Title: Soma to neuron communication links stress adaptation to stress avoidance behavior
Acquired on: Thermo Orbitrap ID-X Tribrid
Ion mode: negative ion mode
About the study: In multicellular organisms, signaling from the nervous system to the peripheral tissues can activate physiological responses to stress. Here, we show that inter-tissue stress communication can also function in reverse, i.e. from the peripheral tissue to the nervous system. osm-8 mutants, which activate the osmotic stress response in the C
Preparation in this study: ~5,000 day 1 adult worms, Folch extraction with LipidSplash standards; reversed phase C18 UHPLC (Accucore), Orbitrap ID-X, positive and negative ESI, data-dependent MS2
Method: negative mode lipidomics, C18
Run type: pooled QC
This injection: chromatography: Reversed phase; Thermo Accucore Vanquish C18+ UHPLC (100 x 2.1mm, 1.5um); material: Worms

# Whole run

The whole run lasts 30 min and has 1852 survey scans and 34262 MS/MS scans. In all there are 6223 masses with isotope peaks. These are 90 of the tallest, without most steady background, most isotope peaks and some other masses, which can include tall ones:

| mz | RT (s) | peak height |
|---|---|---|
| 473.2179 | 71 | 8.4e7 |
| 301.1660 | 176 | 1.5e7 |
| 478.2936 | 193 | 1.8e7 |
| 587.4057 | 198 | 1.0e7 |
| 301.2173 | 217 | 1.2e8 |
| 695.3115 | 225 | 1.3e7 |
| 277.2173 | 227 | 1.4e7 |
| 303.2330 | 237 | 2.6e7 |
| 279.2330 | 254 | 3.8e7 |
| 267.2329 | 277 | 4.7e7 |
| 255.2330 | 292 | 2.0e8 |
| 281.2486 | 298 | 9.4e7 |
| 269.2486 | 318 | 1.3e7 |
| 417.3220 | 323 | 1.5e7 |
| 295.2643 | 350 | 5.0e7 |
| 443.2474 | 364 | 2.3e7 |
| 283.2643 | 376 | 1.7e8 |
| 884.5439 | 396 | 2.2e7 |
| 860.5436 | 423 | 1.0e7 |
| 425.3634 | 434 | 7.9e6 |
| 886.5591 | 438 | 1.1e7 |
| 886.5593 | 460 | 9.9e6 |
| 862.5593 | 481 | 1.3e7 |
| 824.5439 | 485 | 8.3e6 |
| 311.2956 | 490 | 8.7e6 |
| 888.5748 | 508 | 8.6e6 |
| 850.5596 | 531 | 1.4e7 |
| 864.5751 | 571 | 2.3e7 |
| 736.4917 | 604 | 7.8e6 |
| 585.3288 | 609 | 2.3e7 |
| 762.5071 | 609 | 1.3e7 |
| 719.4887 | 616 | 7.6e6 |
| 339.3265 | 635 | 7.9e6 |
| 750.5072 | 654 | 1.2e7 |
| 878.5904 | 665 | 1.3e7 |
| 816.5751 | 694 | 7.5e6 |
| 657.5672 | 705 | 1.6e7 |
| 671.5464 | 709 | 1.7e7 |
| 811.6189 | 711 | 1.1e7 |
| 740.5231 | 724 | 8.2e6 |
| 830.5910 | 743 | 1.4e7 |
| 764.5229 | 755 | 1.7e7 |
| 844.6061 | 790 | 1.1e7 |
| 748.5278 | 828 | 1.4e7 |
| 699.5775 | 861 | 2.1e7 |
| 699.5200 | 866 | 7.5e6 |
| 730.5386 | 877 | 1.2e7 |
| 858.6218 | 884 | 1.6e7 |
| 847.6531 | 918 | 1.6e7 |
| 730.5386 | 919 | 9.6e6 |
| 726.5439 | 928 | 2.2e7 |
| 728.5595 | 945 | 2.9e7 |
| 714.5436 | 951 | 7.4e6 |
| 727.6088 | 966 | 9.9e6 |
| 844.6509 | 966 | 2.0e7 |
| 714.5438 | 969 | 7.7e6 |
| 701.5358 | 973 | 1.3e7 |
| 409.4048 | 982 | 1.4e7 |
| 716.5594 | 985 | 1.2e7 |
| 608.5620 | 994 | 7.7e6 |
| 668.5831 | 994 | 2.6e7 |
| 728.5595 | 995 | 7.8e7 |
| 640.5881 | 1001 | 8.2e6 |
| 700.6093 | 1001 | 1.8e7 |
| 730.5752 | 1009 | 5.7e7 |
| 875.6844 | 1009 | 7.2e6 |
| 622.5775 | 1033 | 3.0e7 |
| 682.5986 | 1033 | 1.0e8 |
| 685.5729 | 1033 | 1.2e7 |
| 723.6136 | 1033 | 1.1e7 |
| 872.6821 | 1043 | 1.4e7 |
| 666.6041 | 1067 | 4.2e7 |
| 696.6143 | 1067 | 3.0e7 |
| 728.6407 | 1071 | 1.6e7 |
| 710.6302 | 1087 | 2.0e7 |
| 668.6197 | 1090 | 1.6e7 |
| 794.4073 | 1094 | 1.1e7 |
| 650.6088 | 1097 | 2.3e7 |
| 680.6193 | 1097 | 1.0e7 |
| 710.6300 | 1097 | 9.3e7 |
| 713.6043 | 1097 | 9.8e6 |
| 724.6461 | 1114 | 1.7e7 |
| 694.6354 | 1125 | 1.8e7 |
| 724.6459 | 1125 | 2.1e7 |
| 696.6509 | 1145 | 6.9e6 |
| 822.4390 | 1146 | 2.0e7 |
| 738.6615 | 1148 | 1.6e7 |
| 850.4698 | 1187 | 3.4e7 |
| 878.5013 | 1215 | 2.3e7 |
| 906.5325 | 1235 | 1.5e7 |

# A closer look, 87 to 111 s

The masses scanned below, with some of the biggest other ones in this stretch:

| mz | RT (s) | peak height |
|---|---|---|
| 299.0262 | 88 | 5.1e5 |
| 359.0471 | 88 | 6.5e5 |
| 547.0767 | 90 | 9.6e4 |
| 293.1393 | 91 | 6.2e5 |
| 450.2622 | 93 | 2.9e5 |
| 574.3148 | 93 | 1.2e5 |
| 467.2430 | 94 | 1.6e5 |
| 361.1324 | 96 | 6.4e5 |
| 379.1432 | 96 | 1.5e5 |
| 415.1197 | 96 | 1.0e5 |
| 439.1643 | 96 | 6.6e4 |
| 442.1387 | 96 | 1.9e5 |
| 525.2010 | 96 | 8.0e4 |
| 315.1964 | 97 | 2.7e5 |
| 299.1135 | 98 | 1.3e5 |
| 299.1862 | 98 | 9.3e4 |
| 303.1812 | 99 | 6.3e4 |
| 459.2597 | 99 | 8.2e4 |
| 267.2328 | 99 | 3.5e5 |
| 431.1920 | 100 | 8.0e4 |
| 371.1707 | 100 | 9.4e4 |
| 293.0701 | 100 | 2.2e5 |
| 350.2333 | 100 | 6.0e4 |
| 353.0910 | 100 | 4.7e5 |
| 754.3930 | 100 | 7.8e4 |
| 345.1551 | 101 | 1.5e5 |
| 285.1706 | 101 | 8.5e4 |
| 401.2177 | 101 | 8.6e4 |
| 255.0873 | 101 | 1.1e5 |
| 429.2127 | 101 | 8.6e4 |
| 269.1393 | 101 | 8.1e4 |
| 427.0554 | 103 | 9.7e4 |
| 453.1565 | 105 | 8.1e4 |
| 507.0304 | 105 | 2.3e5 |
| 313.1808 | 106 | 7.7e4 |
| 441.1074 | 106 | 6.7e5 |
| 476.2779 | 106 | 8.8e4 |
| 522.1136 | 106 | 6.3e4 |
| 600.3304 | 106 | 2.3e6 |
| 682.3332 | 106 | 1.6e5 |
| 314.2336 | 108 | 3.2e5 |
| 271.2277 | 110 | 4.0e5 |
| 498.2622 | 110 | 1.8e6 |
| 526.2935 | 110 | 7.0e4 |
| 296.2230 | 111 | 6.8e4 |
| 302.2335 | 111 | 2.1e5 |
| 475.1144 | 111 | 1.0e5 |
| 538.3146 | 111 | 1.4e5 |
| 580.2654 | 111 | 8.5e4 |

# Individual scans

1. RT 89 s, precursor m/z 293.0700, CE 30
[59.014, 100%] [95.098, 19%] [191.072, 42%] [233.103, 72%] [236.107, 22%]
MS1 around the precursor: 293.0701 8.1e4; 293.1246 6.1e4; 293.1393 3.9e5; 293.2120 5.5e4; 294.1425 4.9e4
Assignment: Ranked ion formulas (unconfirmed): C11H17O7S-, score 0.63. The first would be C11H18O7S as [M-H]-. The spectrum may be mixed.

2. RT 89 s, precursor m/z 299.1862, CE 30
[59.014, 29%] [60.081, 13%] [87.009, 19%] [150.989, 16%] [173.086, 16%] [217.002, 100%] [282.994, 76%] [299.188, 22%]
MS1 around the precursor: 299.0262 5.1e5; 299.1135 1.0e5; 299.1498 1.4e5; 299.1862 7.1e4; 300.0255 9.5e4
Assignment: Composition C16H27O5-; not identified further. This ion alone may not settle the call. The spectrum may be mixed.

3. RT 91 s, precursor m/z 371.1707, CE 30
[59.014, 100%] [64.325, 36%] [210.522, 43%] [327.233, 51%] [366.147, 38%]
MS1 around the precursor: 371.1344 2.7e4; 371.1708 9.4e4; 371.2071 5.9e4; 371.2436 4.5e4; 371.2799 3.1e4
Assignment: Composition C18H27O8-; not identified further. A better scan would help confirm this. Much of the strong signal is not assigned to this ion. The spectrum may be mixed.

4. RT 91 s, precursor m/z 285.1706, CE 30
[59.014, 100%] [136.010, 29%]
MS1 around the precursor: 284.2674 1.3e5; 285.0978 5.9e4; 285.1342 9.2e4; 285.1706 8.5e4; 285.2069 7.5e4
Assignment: Composition C15H25O5-; not identified further. A better scan would help confirm this. The spectrum may be mixed.

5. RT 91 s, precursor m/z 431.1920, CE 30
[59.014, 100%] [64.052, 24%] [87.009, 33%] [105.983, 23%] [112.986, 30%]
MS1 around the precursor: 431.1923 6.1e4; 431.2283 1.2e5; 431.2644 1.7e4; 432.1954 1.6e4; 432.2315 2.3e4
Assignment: Best ion formula, uncertain: C20H31O10-. The spectrum may be mixed.

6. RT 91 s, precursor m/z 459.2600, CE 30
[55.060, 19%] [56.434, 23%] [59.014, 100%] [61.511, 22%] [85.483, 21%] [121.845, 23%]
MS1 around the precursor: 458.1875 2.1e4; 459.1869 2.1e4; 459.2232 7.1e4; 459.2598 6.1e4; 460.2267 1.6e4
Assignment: Best ion formula, uncertain: C23H39O9-. A better scan would help confirm this. Much of the strong signal is not assigned to this ion. The spectrum may be mixed.

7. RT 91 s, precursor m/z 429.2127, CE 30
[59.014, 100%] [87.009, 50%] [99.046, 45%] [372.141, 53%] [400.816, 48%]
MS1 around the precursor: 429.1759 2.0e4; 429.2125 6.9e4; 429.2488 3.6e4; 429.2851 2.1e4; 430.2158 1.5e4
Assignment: Best ion formula, uncertain: C21H33O9-. A better scan would help confirm this. The spectrum may be mixed.

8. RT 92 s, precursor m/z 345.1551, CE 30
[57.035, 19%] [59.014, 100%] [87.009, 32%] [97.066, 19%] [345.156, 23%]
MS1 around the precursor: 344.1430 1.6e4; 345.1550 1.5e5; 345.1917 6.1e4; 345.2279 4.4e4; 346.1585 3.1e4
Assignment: Best ion formula, uncertain: C16H25O8-.

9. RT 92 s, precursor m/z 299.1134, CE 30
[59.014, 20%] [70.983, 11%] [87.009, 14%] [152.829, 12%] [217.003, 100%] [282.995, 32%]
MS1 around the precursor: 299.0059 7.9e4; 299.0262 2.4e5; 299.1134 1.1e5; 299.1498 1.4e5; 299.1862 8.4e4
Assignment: Best ion formula, uncertain: C14H19O7-. This ion alone may not settle the call. The spectrum may be mixed.

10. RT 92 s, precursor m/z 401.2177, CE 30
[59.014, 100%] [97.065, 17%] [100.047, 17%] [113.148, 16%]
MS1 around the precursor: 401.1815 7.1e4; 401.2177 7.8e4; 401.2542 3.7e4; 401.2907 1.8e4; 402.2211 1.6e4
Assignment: Peaks explained: 97.065 C6H9O-, 59.014 C2H3O2-. Composition C20H33O8-; not identified further.

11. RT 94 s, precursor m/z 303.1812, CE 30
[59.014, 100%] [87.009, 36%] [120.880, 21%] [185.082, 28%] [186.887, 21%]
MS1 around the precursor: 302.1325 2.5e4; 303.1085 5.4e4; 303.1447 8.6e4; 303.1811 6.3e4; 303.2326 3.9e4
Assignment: Composition C15H27O6-; not identified further.

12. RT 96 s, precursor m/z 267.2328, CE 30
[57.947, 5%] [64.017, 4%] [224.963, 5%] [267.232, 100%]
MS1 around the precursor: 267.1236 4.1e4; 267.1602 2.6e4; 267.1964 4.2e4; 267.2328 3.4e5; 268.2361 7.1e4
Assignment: Best ion formula, uncertain: C17H31O2-. A better scan would help confirm this.

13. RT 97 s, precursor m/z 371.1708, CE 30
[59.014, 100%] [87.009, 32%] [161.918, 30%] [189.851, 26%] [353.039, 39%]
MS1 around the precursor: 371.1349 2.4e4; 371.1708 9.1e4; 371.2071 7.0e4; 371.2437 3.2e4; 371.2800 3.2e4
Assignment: Fragments: 87.009 C3H3O3-, 59.014 C2H3O2-. Best ion formula, uncertain: C18H27O8-. The spectrum may be mixed.

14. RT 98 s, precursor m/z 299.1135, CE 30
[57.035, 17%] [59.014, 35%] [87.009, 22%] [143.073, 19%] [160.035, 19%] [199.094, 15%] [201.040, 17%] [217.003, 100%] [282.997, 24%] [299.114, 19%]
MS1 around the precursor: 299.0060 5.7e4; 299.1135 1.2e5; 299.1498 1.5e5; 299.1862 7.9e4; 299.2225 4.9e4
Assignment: Best ion formula, uncertain: C14H19O7-. This ion alone may not settle the call. The spectrum may be mixed.

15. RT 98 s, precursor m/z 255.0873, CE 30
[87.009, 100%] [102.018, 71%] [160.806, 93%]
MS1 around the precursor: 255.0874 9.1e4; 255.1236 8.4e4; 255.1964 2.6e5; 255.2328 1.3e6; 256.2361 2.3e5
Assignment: Best ion formula, uncertain: C12H15O6-. The spectrum may be mixed.

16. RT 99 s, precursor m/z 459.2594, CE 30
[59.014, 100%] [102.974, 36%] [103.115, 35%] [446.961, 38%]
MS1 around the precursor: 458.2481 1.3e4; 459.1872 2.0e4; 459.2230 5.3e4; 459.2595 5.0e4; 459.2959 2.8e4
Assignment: Best ion formula, uncertain: C23H39O9-. A better scan would help confirm this. Much of the strong signal is not assigned to this ion. The spectrum may be mixed.

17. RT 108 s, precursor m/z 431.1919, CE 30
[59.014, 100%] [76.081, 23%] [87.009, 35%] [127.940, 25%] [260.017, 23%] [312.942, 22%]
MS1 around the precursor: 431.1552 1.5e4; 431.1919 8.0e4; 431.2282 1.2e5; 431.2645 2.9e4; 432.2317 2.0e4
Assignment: Composition C20H31O10-; not identified further. A better scan would help confirm this. The spectrum may be mixed.

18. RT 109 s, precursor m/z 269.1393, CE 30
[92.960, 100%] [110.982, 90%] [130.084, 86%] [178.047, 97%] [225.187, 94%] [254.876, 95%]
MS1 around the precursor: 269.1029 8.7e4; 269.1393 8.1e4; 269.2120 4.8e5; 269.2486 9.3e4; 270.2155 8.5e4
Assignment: Best ion formula, uncertain: C14H21O5-. A better scan would help confirm this. The spectrum may be mixed.

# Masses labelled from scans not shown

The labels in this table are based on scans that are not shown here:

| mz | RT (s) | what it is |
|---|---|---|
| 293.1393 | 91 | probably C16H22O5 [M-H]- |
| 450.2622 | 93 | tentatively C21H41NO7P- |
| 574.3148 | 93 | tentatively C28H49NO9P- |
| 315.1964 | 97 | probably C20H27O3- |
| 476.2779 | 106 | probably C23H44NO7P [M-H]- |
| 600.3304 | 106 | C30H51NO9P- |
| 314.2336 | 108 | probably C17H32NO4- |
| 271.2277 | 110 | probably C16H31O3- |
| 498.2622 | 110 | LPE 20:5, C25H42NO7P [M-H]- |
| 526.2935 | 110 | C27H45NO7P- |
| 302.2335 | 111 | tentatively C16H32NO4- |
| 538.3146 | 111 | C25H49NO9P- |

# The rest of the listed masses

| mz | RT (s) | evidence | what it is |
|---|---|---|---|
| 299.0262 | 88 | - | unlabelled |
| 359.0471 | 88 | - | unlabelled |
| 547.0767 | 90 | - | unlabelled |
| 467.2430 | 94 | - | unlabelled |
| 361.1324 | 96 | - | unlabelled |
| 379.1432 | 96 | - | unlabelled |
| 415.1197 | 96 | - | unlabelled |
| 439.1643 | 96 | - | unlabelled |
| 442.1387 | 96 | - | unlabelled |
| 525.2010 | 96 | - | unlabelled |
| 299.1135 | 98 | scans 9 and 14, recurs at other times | tentatively C14H19O7- (the spectrum may be mixed) (perhaps background, or a peak's tail) |
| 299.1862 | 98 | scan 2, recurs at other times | probably C16H27O5- (the spectrum may be mixed) (perhaps background, or a peak's tail) |
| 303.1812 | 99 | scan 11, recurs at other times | C15H27O6- (perhaps background, or a peak's tail) |
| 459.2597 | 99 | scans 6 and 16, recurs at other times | tentatively C23H39O9- (the spectrum may be mixed) (perhaps background, or a peak's tail) |
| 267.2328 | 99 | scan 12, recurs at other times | tentatively C17H31O2- (perhaps background, or a peak's tail) |
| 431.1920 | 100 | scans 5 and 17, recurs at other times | tentatively C20H31O10- (the spectrum may be mixed) (perhaps background, or a peak's tail) |
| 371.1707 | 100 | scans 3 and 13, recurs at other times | probably C18H27O8- (the spectrum may be mixed) (perhaps background, or a peak's tail) |
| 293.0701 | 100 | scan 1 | unlabelled |
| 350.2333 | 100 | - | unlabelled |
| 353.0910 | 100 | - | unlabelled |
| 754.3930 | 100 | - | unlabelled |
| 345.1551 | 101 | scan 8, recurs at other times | tentatively C16H25O8- (perhaps background, or a peak's tail) |
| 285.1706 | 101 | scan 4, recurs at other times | probably C15H25O5- (the spectrum may be mixed) (perhaps background, or a peak's tail) |
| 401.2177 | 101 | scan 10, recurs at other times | C20H33O8- (perhaps background, or a peak's tail) |
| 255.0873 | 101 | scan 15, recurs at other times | tentatively C12H15O6- (the spectrum may be mixed) (perhaps background, or a peak's tail) |
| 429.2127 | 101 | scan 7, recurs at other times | tentatively C21H33O9- (the spectrum may be mixed) (perhaps background, or a peak's tail) |
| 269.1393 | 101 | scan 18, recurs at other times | tentatively C14H21O5- (the spectrum may be mixed) (perhaps background, or a peak's tail) |
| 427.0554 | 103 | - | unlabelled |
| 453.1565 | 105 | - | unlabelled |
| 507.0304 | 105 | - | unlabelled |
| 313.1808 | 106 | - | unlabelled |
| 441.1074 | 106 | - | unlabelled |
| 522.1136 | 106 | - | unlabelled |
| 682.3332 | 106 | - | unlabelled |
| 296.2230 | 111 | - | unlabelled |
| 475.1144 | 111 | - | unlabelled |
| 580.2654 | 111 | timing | probably [M-H+CH3COONa]- of the molecule that gives 498.2622 (LPE 20:5) |

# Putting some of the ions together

- At 110 s, 2 masses probably come from one molecule, LPE 20:5 (C25H42NO7P): 498.2622 [M-H]- and 580.2654 [M-H+CH3COONa]-.